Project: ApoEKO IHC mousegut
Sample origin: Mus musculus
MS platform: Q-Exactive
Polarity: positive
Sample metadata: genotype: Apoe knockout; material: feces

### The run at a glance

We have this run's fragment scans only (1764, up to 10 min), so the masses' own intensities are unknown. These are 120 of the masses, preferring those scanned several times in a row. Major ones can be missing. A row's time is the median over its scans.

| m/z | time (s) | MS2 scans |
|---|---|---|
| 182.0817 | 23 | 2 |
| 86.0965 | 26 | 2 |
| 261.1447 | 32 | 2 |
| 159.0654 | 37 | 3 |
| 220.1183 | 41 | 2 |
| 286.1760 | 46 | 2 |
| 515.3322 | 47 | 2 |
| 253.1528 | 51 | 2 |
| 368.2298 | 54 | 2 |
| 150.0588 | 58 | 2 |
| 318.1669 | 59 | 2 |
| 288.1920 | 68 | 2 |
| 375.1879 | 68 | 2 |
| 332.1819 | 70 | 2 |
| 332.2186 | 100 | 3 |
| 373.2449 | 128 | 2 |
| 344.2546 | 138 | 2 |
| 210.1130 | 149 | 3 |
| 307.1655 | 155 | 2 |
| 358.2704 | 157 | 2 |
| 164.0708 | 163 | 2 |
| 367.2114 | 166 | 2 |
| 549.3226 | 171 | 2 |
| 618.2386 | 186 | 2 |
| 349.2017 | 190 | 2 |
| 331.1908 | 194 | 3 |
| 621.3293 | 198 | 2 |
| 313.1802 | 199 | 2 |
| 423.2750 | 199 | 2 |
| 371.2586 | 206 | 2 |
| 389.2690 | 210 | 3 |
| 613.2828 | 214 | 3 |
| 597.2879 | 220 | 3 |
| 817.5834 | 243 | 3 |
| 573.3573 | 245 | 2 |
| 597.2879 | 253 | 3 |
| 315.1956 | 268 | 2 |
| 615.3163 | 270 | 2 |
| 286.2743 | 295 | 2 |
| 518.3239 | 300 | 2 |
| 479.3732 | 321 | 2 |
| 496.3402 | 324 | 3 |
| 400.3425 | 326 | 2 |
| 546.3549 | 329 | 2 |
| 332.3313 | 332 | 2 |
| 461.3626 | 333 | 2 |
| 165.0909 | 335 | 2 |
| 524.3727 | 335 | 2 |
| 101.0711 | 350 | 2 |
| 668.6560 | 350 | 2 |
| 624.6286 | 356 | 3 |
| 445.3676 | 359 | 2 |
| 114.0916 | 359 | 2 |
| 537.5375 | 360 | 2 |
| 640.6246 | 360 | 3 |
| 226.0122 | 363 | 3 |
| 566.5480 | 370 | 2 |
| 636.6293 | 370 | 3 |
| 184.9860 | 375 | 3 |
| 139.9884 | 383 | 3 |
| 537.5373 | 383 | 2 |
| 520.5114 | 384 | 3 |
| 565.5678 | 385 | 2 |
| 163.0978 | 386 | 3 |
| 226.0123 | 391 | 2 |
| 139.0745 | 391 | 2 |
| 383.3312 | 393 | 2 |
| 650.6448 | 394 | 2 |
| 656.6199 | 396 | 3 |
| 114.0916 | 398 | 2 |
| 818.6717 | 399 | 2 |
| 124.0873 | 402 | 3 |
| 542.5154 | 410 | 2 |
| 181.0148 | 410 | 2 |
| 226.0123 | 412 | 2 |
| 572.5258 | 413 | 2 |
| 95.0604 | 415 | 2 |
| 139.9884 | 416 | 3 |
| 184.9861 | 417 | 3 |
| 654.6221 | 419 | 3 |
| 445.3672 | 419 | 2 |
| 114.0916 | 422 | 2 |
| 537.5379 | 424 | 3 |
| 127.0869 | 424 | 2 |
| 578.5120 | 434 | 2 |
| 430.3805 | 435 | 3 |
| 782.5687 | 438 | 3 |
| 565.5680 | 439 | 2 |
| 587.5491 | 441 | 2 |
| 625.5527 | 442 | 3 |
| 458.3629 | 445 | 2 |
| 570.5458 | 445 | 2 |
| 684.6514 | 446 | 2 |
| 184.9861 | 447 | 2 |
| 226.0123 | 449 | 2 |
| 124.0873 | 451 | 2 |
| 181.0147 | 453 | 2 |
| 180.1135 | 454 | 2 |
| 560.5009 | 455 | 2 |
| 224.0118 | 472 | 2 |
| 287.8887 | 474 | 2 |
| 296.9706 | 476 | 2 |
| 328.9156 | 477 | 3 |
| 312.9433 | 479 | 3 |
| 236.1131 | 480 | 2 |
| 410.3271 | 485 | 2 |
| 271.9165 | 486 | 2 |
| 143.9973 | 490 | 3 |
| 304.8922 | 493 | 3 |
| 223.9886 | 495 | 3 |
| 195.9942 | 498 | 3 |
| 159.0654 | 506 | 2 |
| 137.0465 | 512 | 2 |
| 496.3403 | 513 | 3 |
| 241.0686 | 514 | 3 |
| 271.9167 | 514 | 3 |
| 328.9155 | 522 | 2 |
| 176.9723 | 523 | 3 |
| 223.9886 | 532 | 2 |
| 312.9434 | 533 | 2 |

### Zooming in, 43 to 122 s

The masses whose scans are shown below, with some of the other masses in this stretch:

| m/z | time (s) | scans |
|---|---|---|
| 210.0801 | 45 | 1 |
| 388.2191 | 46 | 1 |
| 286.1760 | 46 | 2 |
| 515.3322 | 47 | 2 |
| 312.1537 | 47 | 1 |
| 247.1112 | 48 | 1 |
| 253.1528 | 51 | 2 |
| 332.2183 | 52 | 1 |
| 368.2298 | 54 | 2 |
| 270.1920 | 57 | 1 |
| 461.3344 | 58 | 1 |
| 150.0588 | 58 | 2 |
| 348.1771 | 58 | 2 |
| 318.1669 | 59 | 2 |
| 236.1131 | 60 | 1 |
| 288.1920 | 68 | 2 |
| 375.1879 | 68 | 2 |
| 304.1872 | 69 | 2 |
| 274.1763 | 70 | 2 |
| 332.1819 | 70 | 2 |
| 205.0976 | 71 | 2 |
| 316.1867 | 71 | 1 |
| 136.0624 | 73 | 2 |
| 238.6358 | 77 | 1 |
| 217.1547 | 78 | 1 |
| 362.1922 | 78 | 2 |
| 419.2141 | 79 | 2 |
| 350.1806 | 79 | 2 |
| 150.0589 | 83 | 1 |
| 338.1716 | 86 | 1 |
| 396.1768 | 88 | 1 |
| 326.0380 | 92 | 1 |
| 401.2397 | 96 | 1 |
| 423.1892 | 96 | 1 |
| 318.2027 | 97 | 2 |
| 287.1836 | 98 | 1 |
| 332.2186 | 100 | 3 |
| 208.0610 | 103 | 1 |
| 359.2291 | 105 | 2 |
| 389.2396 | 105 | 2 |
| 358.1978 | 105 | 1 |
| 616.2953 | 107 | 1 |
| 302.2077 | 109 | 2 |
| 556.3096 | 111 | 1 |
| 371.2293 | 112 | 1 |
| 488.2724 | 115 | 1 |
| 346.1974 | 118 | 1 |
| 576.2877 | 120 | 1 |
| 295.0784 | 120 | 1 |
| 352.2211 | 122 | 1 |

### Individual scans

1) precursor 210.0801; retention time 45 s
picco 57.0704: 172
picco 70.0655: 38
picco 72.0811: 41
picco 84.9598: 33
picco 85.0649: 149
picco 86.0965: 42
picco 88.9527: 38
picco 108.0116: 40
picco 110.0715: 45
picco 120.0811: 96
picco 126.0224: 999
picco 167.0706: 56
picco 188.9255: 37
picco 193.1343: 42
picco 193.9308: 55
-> Likely formula C7H15NO4S ([M+H]+, ion C7H16NO4S+).
Annotated peaks:
- m/z 126.0224 C2H8NO3S+ (loss of C5H8O)
- m/z 86.0965 C5H12N+
- m/z 85.0649 C5H9O+
- m/z 72.0811 C4H10N+
- m/z 57.0704 C4H9+

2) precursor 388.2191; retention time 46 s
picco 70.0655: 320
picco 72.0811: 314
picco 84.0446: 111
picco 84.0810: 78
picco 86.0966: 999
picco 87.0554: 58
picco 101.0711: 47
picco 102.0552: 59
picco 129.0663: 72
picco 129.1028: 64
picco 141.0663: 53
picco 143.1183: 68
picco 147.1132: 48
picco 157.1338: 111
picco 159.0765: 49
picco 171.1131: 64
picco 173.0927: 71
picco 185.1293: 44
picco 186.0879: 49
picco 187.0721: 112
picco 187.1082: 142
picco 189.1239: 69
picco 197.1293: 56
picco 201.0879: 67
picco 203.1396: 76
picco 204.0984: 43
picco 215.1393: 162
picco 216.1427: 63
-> Tentative composition C16H30N5O6+. This ion alone may not settle the call.
Annotated peaks:
- m/z 215.1393 C10H19N2O3+
- m/z 204.0984 C7H14N3O4+
- m/z 203.1396 C9H19N2O3+
- m/z 201.0879 C8H13N2O4+
- m/z 197.1293 C10H17N2O2+
- m/z 189.1239 C8H17N2O3+
- m/z 187.1082 C8H15N2O3+
- m/z 187.0721 C7H11N2O4+
- m/z 186.0879 C7H12N3O3+
- m/z 185.1293 C9H17N2O2+
- m/z 173.0927 C7H13N2O3+
- m/z 171.1131 C8H15N2O2+
- m/z 159.0765 C6H11N2O3+
- m/z 157.1338 C8H17N2O+
- m/z 147.1132 C6H15N2O2+
- m/z 143.1183 C7H15N2O+
- m/z 141.0663 C6H9N2O2+
- m/z 129.1028 C6H13N2O+
- m/z 129.0663 C5H9N2O2+
- m/z 102.0552 C4H8NO2+
- m/z 101.0711 C4H9N2O+
- m/z 87.0554 C3H7N2O+
- m/z 86.0966 C5H12N+
- m/z 84.0810 C5H10N+
- m/z 84.0446 C4H6NO+
- m/z 72.0811 C4H10N+
- m/z 70.0655 C4H8N+

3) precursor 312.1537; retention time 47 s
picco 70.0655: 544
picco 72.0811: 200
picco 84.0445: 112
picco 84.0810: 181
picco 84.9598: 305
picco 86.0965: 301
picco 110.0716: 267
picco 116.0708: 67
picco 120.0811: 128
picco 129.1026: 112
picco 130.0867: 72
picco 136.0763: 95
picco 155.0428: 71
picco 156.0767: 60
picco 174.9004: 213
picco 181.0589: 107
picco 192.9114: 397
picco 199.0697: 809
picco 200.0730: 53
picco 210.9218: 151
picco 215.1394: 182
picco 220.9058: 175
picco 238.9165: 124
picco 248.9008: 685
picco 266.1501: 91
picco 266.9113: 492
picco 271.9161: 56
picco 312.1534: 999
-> Likely formula C12H23N3O5 ([M+Na]+, ion C12H23N3NaO5+). Class: Carboxylic acids and derivatives. This ion alone may not settle the call.
Annotated peaks:
- m/z 312.1534 C12H23N3NaO5+ (precursor)
- m/z 215.1394 C10H19N2O3+ (loss of C2H4NNaO2)
- m/z 199.0697 C6H12N2NaO4+
- m/z 181.0589 C6H10N2NaO3+
- m/z 156.0767 C6H10N3O2+
- m/z 155.0428 C4H8N2NaO3+
- m/z 136.0763 C8H10NO+
- m/z 130.0867 C6H12NO2+
- m/z 129.1026 C6H13N2O+
- m/z 120.0811 C8H10N+
- m/z 116.0708 C5H10NO2+
- m/z 110.0716 C5H8N3+
- m/z 86.0965 C5H12N+
- m/z 84.0810 C5H10N+
- m/z 84.0445 C4H6NO+
- m/z 72.0811 C4H10N+
- m/z 70.0655 C4H8N+

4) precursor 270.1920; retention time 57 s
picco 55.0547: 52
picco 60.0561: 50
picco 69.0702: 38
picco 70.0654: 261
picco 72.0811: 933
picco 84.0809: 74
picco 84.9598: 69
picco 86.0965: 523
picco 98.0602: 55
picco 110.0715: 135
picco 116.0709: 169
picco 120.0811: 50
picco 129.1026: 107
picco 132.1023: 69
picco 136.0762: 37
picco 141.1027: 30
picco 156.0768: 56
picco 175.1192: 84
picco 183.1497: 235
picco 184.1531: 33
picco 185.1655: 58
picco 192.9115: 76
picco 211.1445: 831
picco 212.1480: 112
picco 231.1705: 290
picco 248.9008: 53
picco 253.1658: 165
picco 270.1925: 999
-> Likely formula C12H23N5O2 ([M+H]+, ion C12H24N5O2+).
Annotated peaks:
- m/z 270.1925 C12H24N5O2+ (precursor)
- m/z 253.1658 C12H21N4O2+ (loss of NH3)
- m/z 211.1445 C11H19N2O2+ (loss of CH5N3)
- m/z 185.1655 C10H21N2O+ (loss of C2H3N3O)
- m/z 183.1497 C10H19N2O+ (loss of C2H5N3O)
- m/z 175.1192 C6H15N4O2+ (loss of C6H9N)
- m/z 156.0768 C6H10N3O2+
- m/z 132.1023 C6H14NO2+
- m/z 129.1026 C6H13N2O+
- m/z 120.0811 C8H10N+
- m/z 116.0709 C5H10NO2+
- m/z 110.0715 C5H8N3+
- m/z 98.0602 C5H8NO+
- m/z 86.0965 C5H12N+
- m/z 84.0809 C5H10N+
- m/z 72.0811 C4H10N+
- m/z 70.0654 C4H8N+
- m/z 69.0702 C5H9+
- m/z 55.0547 C4H7+
Candidates for C12H23N5O2 [M+H]+, with the chance of each:
- 19% cyclo(L-Leu-Arg), CC(C)CC1NC(=O)C(CCCNC(=N)N)NC1=O
- 7% CCC(C)C1NC(=O)C(CCCNC(=N)N)NC1=O (in silico)
- 74% none of these

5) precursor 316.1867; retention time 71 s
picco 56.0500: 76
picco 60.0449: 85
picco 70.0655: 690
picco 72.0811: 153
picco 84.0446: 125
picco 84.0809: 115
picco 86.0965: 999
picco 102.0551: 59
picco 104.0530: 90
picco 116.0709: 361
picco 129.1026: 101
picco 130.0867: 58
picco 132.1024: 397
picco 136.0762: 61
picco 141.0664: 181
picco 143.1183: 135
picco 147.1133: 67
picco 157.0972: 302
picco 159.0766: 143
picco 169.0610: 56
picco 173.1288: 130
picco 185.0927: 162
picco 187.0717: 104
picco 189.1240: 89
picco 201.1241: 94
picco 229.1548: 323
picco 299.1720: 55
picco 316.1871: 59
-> Likely formula C14H25N3O5 ([M+H]+, ion C14H26N3O5+).
Annotated peaks:
- m/z 316.1871 C14H26N3O5+ (precursor)
- m/z 229.1548 C11H21N2O3+ (loss of C3H5NO2)
- m/z 201.1241 C9H17N2O3+
- m/z 189.1240 C8H17N2O3+
- m/z 187.0717 C7H11N2O4+
- m/z 185.0927 C8H13N2O3+
- m/z 173.1288 C8H17N2O2+
- m/z 169.0610 C7H9N2O3+
- m/z 159.0766 C6H11N2O3+
- m/z 157.0972 C7H13N2O2+
- m/z 147.1133 C6H15N2O2+
- m/z 143.1183 C7H15N2O+
- m/z 141.0664 C6H9N2O2+
- m/z 136.0762 C8H10NO+
- m/z 132.1024 C6H14NO2+
- m/z 130.0867 C6H12NO2+
- m/z 129.1026 C6H13N2O+
- m/z 116.0709 C5H10NO2+
- m/z 102.0551 C4H8NO2+
- m/z 86.0965 C5H12N+
- m/z 84.0809 C5H10N+
- m/z 84.0446 C4H6NO+
- m/z 72.0811 C4H10N+
- m/z 70.0655 C4H8N+
- m/z 60.0449 C2H6NO+
- m/z 56.0500 C3H6N+

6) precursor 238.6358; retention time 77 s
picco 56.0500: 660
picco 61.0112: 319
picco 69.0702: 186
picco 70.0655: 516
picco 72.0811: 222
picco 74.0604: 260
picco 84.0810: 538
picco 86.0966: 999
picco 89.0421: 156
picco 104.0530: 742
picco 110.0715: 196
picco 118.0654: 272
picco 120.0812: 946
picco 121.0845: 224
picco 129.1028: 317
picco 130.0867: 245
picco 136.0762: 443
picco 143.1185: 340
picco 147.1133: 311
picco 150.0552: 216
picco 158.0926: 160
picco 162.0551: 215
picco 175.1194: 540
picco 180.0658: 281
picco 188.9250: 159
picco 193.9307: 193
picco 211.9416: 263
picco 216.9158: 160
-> No formula scored well. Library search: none.

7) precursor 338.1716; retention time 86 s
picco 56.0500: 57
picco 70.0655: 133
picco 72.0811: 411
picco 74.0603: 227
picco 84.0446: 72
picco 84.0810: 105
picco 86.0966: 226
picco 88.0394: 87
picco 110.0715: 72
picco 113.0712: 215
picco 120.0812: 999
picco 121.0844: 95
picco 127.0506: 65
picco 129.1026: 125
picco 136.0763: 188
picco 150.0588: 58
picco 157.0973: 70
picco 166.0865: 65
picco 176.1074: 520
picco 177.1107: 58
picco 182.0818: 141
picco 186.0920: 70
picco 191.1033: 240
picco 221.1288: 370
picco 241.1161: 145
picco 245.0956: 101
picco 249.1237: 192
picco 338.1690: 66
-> Likely formula C16H23N3O5 ([M+H]+, ion C16H24N3O5+).
Annotated peaks:
- m/z 338.1690 C16H24N3O5+ (precursor)
- m/z 249.1237 C13H17N2O3+ (loss of C3H7NO2)
- m/z 221.1288 C12H17N2O2+
- m/z 191.1033 C7H15N2O4+
- m/z 186.0920 C12H12NO+
- m/z 182.0818 C9H12NO3+
- m/z 176.1074 C11H14NO+
- m/z 166.0865 C9H12NO2+
- m/z 157.0973 C7H13N2O2+
- m/z 136.0763 C8H10NO+
- m/z 129.1026 C6H13N2O+
- m/z 127.0506 C5H7N2O2+
- m/z 120.0812 C8H10N+
- m/z 113.0712 C5H9N2O+
- m/z 110.0715 C5H8N3+
- m/z 88.0394 C3H6NO2+
- m/z 86.0966 C5H12N+
- m/z 84.0810 C5H10N+
- m/z 84.0446 C4H6NO+
- m/z 74.0603 C3H8NO+
- m/z 72.0811 C4H10N+
- m/z 70.0655 C4H8N+
- m/z 56.0500 C3H6N+
Candidates for C16H23N3O5 [M+H]+, with the chance of each:
- 10% Val-Gly-Tyr, CC(C)C(N)C(=O)NCC(=O)NC(Cc1ccc(O)cc1)C(=O)O
- 90% none of these

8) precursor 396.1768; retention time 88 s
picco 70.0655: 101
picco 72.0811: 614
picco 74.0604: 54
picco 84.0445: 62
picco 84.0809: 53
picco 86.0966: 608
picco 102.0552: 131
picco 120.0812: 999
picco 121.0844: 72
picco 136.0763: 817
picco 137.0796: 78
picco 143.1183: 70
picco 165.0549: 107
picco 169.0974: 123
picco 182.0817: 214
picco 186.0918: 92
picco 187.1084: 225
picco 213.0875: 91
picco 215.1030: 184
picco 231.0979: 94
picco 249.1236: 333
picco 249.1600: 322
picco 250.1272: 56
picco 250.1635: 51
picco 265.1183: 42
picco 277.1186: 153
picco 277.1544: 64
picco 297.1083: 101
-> Likely formula C18H25N3O7 ([M+H]+, ion C18H26N3O7+).
Annotated peaks:
- m/z 297.1083 C13H17N2O6+ (loss of C5H9NO)
- m/z 277.1544 C15H21N2O3+
- m/z 277.1186 C14H17N2O4+
- m/z 265.1183 C13H17N2O4+
- m/z 249.1600 C14H21N2O2+
- m/z 249.1236 C13H17N2O3+
- m/z 231.0979 C9H15N2O5+
- m/z 215.1030 C9H15N2O4+
- m/z 213.0875 C9H13N2O4+
- m/z 187.1084 C8H15N2O3+
- m/z 186.0918 C12H12NO+
- m/z 182.0817 C9H12NO3+
- m/z 169.0974 C8H13N2O2+
- m/z 165.0549 C9H9O3+
- m/z 143.1183 C7H15N2O+
- m/z 136.0763 C8H10NO+
- m/z 120.0812 C8H10N+
- m/z 102.0552 C4H8NO2+
- m/z 86.0966 C5H12N+
- m/z 84.0809 C5H10N+
- m/z 84.0445 C4H6NO+
- m/z 74.0604 C3H8NO+
- m/z 72.0811 C4H10N+
- m/z 70.0655 C4H8N+
Candidates for C18H25N3O7 [M+H]+, with the chance of each:
- 49% Val-Asp-Tyr, CC(C)C(N)C(=O)NC(CC(=O)O)C(=O)NC(Cc1ccc(O)cc1)C(=O)O
- 51% none of these

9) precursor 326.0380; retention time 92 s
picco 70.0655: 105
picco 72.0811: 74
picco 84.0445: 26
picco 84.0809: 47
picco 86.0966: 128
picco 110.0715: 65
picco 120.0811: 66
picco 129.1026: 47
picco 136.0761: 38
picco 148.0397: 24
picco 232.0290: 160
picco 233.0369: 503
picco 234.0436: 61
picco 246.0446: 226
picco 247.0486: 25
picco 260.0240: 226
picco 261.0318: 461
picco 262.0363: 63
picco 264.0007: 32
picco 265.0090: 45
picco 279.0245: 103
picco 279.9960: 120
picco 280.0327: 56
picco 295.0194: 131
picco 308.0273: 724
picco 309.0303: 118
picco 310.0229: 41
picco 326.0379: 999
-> [M+H]+ of C11H11N5O3S2, probably Urothion, CSc1c(C(O)CO)sc2nc3nc(N)[nH]c(=O)c3nc12.
Annotated peaks:
- m/z 326.0379 C11H12N5O3S2+ (precursor)
- m/z 308.0273 C11H10N5O2S2+ (loss of H2O)
- m/z 295.0194 C10H9N5O2S2+•
- m/z 280.0327 C10H10N5OS2+ (loss of CH2O2)
- m/z 279.9960 C9H6N5O2S2+ (loss of C2H6O)
- m/z 279.0245 C10H9N5OS2+•
- m/z 264.0007 C9H6N5OS2+ (piece *c1sc2nc3nc(N)[nH]c(=O)c3nc2c1SC)
- m/z 261.0318 C10H7N5O2S+•
- m/z 260.0240 C10H6N5O2S+
- m/z 246.0446 C10H8N5OS+ (loss of CH4O2S)
- m/z 233.0369 C9H7N5OS+•
- m/z 232.0290 C9H6N5OS+ (loss of C2H6O2S)
- m/z 136.0761 C8H10NO+
- m/z 120.0811 C8H10N+
- m/z 110.0715 C5H8N3+
- m/z 70.0655 C4H8N+
Candidates for C11H11N5O3S2 [M+H]+, with the chance of each:
- 77% Urothion, CSc1c(C(O)CO)sc2nc3nc(N)[nH]c(=O)c3nc12
- 23% none of these

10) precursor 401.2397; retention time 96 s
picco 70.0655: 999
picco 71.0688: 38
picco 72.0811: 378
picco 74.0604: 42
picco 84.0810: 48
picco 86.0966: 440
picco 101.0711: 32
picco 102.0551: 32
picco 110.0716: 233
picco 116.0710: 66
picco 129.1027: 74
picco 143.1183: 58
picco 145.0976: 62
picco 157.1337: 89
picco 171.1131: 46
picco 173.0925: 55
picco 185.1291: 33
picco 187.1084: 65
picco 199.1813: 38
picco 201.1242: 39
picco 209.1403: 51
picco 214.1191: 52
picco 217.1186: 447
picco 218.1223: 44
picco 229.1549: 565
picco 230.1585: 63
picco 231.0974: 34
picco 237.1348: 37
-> Likely formula C18H32N4O6 ([M+H]+, ion C18H33N4O6+).
Annotated peaks:
- m/z 229.1549 C11H21N2O3+
- m/z 217.1186 C9H17N2O4+
- m/z 214.1191 C9H16N3O3+
- m/z 209.1403 C10H17N4O+
- m/z 187.1084 C8H15N2O3+
- m/z 173.0925 C7H13N2O3+
- m/z 171.1131 C8H15N2O2+
- m/z 157.1337 C8H17N2O+
- m/z 145.0976 C6H13N2O2+
- m/z 143.1183 C7H15N2O+
- m/z 129.1027 C6H13N2O+
- m/z 116.0710 C5H10NO2+
- m/z 110.0716 C5H8N3+
- m/z 86.0966 C5H12N+
- m/z 84.0810 C5H10N+
- m/z 74.0604 C3H8NO+
- m/z 72.0811 C4H10N+
- m/z 70.0655 C4H8N+

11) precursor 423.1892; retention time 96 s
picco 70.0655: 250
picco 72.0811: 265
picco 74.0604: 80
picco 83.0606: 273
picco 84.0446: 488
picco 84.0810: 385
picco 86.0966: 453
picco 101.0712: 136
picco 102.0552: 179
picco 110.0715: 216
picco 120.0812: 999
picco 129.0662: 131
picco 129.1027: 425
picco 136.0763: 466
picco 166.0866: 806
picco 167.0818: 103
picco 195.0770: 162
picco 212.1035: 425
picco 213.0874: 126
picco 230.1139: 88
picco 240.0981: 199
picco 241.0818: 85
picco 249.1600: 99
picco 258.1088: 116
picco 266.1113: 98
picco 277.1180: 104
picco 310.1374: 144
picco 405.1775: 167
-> Likely formula C19H26N4O7 ([M+H]+, ion C19H27N4O7+).
Annotated peaks:
- m/z 405.1775 C19H25N4O6+ (loss of H2O)
- m/z 277.1180 C14H17N2O4+
- m/z 258.1088 C10H16N3O5+
- m/z 249.1600 C14H21N2O2+
- m/z 241.0818 C10H13N2O5+
- m/z 240.0981 C10H14N3O4+
- m/z 230.1139 C9H16N3O4+
- m/z 213.0874 C9H13N2O4+
- m/z 212.1035 C9H14N3O3+
- m/z 195.0770 C9H11N2O3+
- m/z 167.0818 C8H11N2O2+
- m/z 166.0866 C9H12NO2+
- m/z 136.0763 C8H10NO+
- m/z 129.1027 C6H13N2O+
- m/z 129.0662 C5H9N2O2+
- m/z 120.0812 C8H10N+
- m/z 110.0715 C5H8N3+
- m/z 102.0552 C4H8NO2+
- m/z 101.0712 C4H9N2O+
- m/z 86.0966 C5H12N+
- m/z 84.0810 C5H10N+
- m/z 84.0446 C4H6NO+
- m/z 83.0606 C4H7N2+
- m/z 74.0604 C3H8NO+
- m/z 72.0811 C4H10N+
- m/z 70.0655 C4H8N+
Candidates for C19H26N4O7 [M+H]+, with the chance of each:
- 27% Gln-Glu-Phe, NC(=O)CCC(N)C(=O)NC(CCC(=O)O)C(=O)NC(Cc1ccccc1)C(=O)O
- 10% Glu-Gln-Phe, NC(=O)CCC(NC(=O)C(N)CCC(=O)O)C(=O)NC(Cc1ccccc1)C(=O)O
- 63% none of these

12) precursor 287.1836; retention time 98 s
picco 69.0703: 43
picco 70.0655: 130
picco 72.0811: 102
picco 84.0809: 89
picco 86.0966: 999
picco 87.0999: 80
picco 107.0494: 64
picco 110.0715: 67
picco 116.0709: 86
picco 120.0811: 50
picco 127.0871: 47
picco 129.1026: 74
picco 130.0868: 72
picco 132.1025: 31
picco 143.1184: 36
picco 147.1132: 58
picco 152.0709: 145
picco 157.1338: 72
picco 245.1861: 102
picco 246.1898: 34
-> Low-mass fragments fit 157.1338 C8H17N2O+, 129.1026 C6H13N2O+, 110.0715 C5H8N3+, 86.0966 C5H12N+, 84.0809 C5H10N+, 72.0811 C4H10N+, 70.0655 C4H8N+. Possible markers: 86.0966 (leucine or isoleucine immonium). No formula scored well. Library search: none.

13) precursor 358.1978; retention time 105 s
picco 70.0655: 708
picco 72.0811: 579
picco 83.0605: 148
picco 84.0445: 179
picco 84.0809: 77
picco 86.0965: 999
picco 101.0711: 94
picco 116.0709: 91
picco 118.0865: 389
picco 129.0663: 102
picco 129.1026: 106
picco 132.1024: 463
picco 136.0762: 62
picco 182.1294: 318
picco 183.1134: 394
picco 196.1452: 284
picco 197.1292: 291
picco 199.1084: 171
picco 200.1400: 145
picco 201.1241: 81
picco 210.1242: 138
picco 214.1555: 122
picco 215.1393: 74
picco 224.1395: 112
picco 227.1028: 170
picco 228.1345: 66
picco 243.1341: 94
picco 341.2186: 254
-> Likely formula C16H27N3O6 ([M+H]+, ion C16H28N3O6+). Class: Carboxylic acids and derivatives.
Annotated peaks:
- m/z 243.1341 C11H19N2O4+
- m/z 228.1345 C10H18N3O3+
- m/z 227.1028 C10H15N2O4+
- m/z 224.1395 C11H18N3O2+
- m/z 215.1393 C10H19N2O3+
- m/z 214.1555 C10H20N3O2+
- m/z 210.1242 C10H16N3O2+
- m/z 201.1241 C9H17N2O3+
- m/z 200.1400 C9H18N3O2+
- m/z 199.1084 C9H15N2O3+
- m/z 197.1292 C10H17N2O2+
- m/z 196.1452 C10H18N3O+
- m/z 183.1134 C9H15N2O2+
- m/z 182.1294 C9H16N3O+
- m/z 136.0762 C8H10NO+
- m/z 132.1024 C6H14NO2+
- m/z 129.1026 C6H13N2O+
- m/z 129.0663 C5H9N2O2+
- m/z 118.0865 C5H12NO2+
- m/z 116.0709 C5H10NO2+
- m/z 101.0711 C4H9N2O+
- m/z 86.0965 C5H12N+
- m/z 84.0809 C5H10N+
- m/z 84.0445 C4H6NO+
- m/z 83.0605 C4H7N2+
- m/z 72.0811 C4H10N+
- m/z 70.0655 C4H8N+

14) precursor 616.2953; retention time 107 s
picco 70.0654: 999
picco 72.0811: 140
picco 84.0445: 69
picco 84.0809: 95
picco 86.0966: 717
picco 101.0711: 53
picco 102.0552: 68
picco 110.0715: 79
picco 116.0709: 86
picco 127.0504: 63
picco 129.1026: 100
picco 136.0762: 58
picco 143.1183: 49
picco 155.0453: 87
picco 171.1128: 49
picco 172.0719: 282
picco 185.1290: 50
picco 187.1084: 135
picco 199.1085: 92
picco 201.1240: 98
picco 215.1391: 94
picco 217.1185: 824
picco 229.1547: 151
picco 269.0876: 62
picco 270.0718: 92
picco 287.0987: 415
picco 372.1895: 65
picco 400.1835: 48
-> Likely formula C25H41N7O11 ([M+H]+, ion C25H42N7O11+).
Annotated peaks:
- m/z 372.1895 C15H26N5O6+
- m/z 270.0718 C10H12N3O6+
- m/z 229.1547 C11H21N2O3+
- m/z 217.1185 C9H17N2O4+
- m/z 215.1391 C10H19N2O3+
- m/z 201.1240 C9H17N2O3+
- m/z 199.1085 C9H15N2O3+
- m/z 187.1084 C8H15N2O3+
- m/z 185.1290 C9H17N2O2+
- m/z 172.0719 C6H10N3O3+
- m/z 171.1128 C8H15N2O2+
- m/z 155.0453 C6H7N2O3+
- m/z 143.1183 C7H15N2O+
- m/z 136.0762 C8H10NO+
- m/z 129.1026 C6H13N2O+
- m/z 127.0504 C5H7N2O2+
- m/z 116.0709 C5H10NO2+
- m/z 110.0715 C5H8N3+
- m/z 102.0552 C4H8NO2+
- m/z 101.0711 C4H9N2O+
- m/z 86.0966 C5H12N+
- m/z 84.0809 C5H10N+
- m/z 84.0445 C4H6NO+
- m/z 72.0811 C4H10N+
- m/z 70.0654 C4H8N+

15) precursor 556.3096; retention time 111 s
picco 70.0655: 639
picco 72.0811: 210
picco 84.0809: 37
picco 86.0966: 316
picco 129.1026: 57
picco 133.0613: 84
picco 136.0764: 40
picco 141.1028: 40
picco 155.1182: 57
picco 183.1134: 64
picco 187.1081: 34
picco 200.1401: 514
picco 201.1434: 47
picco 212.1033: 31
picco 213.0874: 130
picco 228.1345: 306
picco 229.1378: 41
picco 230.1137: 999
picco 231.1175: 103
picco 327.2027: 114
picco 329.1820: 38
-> Likely formula C24H41N7O8 ([M+H]+, ion C24H42N7O8+).
Annotated peaks:
- m/z 230.1137 C9H16N3O4+
- m/z 228.1345 C10H18N3O3+
- m/z 213.0874 C9H13N2O4+
- m/z 200.1401 C9H18N3O2+
- m/z 183.1134 C9H15N2O2+
- m/z 155.1182 C8H15N2O+
- m/z 141.1028 C7H13N2O+
- m/z 133.0613 C4H9N2O3+
- m/z 129.1026 C6H13N2O+
- m/z 86.0966 C5H12N+
- m/z 72.0811 C4H10N+
- m/z 70.0655 C4H8N+
Candidates for C24H41N7O8 [M+H]+, with the chance of each:
- 12% CCC(C)C(NC(=O)C(N)CC(N)=O)C(=O)NC(C(=O)N1CCCC1C(=O)NC(CC(N)=O)C(=O)O)C(C)C (in silico)
- 3% CC(C)CC(NC(=O)C(N)CC(N)=O)C(=O)NC(C(=O)N1CCCC1C(=O)NC(CC(N)=O)C(=O)O)C(C)C (in silico)
- 85% none of these

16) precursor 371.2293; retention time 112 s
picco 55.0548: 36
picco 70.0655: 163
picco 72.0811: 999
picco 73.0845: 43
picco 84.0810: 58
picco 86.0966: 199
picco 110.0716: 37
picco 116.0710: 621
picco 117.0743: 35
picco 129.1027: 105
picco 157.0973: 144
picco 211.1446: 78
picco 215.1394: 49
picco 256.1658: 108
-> Likely formula C17H30N4O5 ([M+H]+, ion C17H31N4O5+).
Annotated peaks:
- m/z 256.1658 C12H22N3O3+
- m/z 215.1394 C10H19N2O3+
- m/z 211.1446 C11H19N2O2+
- m/z 157.0973 C7H13N2O2+
- m/z 129.1027 C6H13N2O+
- m/z 116.0710 C5H10NO2+
- m/z 86.0966 C5H12N+
- m/z 84.0810 C5H10N+
- m/z 72.0811 C4H10N+
- m/z 70.0655 C4H8N+
Candidates for C17H30N4O5 [M+H]+, with the chance of each:
- 16% CC(C)C(N)C(=O)NCC(=O)NC(C(=O)N1CCCC1C(=O)O)C(C)C (in silico)
- 4% CC(C)C(NC(=O)CN)C(=O)NC(C(=O)N1CCCC1C(=O)O)C(C)C (in silico)
- 80% none of these

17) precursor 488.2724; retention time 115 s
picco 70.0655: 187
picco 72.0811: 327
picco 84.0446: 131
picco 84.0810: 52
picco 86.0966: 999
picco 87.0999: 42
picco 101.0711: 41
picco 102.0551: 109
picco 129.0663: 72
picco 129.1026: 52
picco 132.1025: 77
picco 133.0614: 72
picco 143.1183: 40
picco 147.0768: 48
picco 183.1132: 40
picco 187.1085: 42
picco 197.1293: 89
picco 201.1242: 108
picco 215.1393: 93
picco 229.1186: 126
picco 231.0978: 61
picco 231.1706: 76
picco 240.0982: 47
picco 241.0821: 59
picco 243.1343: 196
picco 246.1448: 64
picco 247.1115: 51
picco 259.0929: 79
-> Likely formula C21H37N5O8 ([M+H]+, ion C21H38N5O8+).
Annotated peaks:
- m/z 259.0929 C10H15N2O6+
- m/z 247.1115 C18H15O+
- m/z 246.1448 C10H20N3O4+
- m/z 243.1343 C11H19N2O4+
- m/z 241.0821 C10H13N2O5+
- m/z 240.0982 C10H14N3O4+
- m/z 231.1706 C11H23N2O3+
- m/z 231.0978 C9H15N2O5+
- m/z 229.1186 C10H17N2O4+
- m/z 215.1393 C10H19N2O3+
- m/z 201.1242 C9H17N2O3+
- m/z 197.1293 C10H17N2O2+
- m/z 187.1085 C8H15N2O3+
- m/z 147.0768 C5H11N2O3+
- m/z 133.0614 C4H9N2O3+
- m/z 132.1025 C6H14NO2+
- m/z 129.1026 C6H13N2O+
- m/z 129.0663 C5H9N2O2+
- m/z 102.0551 C4H8NO2+
- m/z 101.0711 C4H9N2O+
- m/z 86.0966 C5H12N+
- m/z 84.0810 C5H10N+
- m/z 84.0446 C4H6NO+
- m/z 72.0811 C4H10N+
- m/z 70.0655 C4H8N+

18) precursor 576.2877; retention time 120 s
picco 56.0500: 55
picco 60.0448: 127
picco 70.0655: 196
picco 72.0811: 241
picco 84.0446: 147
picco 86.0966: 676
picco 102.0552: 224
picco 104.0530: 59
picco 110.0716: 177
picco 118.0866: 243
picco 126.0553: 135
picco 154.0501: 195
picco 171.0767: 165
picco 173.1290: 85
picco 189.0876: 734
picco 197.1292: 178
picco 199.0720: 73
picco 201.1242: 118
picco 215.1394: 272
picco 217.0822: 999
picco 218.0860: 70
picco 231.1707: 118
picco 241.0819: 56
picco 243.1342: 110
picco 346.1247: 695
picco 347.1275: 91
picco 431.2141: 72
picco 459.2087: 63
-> Likely formula C24H41N5O11 ([M+H]+, ion C24H42N5O11+).
Annotated peaks:
- m/z 459.2087 C19H31N4O9+
- m/z 431.2141 C18H31N4O8+
- m/z 346.1247 C13H20N3O8+
- m/z 243.1342 C11H19N2O4+
- m/z 241.0819 C10H13N2O5+
- m/z 231.1707 C11H23N2O3+
- m/z 217.0822 C8H13N2O5+
- m/z 215.1394 C10H19N2O3+
- m/z 201.1242 C9H17N2O3+
- m/z 199.0720 C8H11N2O4+
- m/z 197.1292 C10H17N2O2+
- m/z 189.0876 C7H13N2O4+
- m/z 173.1290 C8H17N2O2+
- m/z 171.0767 C7H11N2O3+
- m/z 154.0501 C7H8NO3+
- m/z 126.0553 C6H8NO2+
- m/z 118.0866 C5H12NO2+
- m/z 110.0716 C5H8N3+
- m/z 102.0552 C4H8NO2+
- m/z 86.0966 C5H12N+
- m/z 84.0446 C4H6NO+
- m/z 72.0811 C4H10N+
- m/z 70.0655 C4H8N+
- m/z 60.0448 C2H6NO+
- m/z 56.0500 C3H6N+

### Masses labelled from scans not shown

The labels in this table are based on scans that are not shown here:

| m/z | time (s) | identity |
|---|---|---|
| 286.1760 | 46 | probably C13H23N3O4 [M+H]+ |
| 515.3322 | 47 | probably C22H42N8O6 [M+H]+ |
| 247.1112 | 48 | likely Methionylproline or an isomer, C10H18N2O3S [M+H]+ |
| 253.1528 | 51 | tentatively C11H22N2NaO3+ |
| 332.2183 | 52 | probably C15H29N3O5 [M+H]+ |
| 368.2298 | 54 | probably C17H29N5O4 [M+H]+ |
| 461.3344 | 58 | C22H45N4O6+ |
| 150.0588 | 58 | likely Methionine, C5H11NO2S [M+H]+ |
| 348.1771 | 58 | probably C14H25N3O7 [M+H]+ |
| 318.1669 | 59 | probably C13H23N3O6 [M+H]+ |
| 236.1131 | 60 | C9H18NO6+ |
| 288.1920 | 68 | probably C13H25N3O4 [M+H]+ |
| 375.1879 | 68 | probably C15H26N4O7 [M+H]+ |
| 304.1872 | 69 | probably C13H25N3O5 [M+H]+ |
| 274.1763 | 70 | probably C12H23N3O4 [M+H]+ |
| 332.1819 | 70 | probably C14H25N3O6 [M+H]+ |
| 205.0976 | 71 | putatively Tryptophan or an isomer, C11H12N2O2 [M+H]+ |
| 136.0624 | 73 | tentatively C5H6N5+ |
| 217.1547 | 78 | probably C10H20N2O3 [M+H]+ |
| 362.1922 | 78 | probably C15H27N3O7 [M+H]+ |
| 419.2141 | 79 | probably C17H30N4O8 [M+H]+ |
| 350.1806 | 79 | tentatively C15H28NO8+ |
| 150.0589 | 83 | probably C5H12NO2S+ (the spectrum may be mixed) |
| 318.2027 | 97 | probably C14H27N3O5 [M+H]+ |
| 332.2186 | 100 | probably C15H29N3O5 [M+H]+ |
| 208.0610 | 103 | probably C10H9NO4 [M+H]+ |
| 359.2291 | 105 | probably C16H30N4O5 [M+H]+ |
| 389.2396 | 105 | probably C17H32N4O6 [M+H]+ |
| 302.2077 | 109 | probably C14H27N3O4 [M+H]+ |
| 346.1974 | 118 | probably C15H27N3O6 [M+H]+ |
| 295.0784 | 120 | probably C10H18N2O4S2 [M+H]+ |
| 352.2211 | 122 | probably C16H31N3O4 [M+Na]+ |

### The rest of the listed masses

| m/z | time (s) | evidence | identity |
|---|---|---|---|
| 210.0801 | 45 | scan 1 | probably C7H15NO4S [M+H]+ |
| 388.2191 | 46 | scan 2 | tentatively C16H30N5O6+ |
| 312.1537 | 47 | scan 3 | probably C12H23N3O5 [M+Na]+ |
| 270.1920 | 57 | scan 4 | probably C12H23N5O2 [M+H]+ |
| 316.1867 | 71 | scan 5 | probably C14H25N3O5 [M+H]+ |
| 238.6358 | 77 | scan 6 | unlabelled |
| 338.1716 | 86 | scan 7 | probably C16H23N3O5 [M+H]+ |
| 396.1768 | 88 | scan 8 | probably C18H25N3O7 [M+H]+ |
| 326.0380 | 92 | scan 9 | likely Urothion, C11H11N5O3S2 [M+H]+ |
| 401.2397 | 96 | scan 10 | probably C18H32N4O6 [M+H]+ |
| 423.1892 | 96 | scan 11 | probably C19H26N4O7 [M+H]+ |
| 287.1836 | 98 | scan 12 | unlabelled |
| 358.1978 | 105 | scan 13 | probably C16H27N3O6 [M+H]+ |
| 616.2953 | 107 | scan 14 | probably C25H41N7O11 [M+H]+ |
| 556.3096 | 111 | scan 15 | probably C24H41N7O8 [M+H]+ |
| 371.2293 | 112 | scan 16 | probably C17H30N4O5 [M+H]+ |
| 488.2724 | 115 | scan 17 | probably C21H37N5O8 [M+H]+ |
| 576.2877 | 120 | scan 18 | probably C24H41N5O11 [M+H]+ |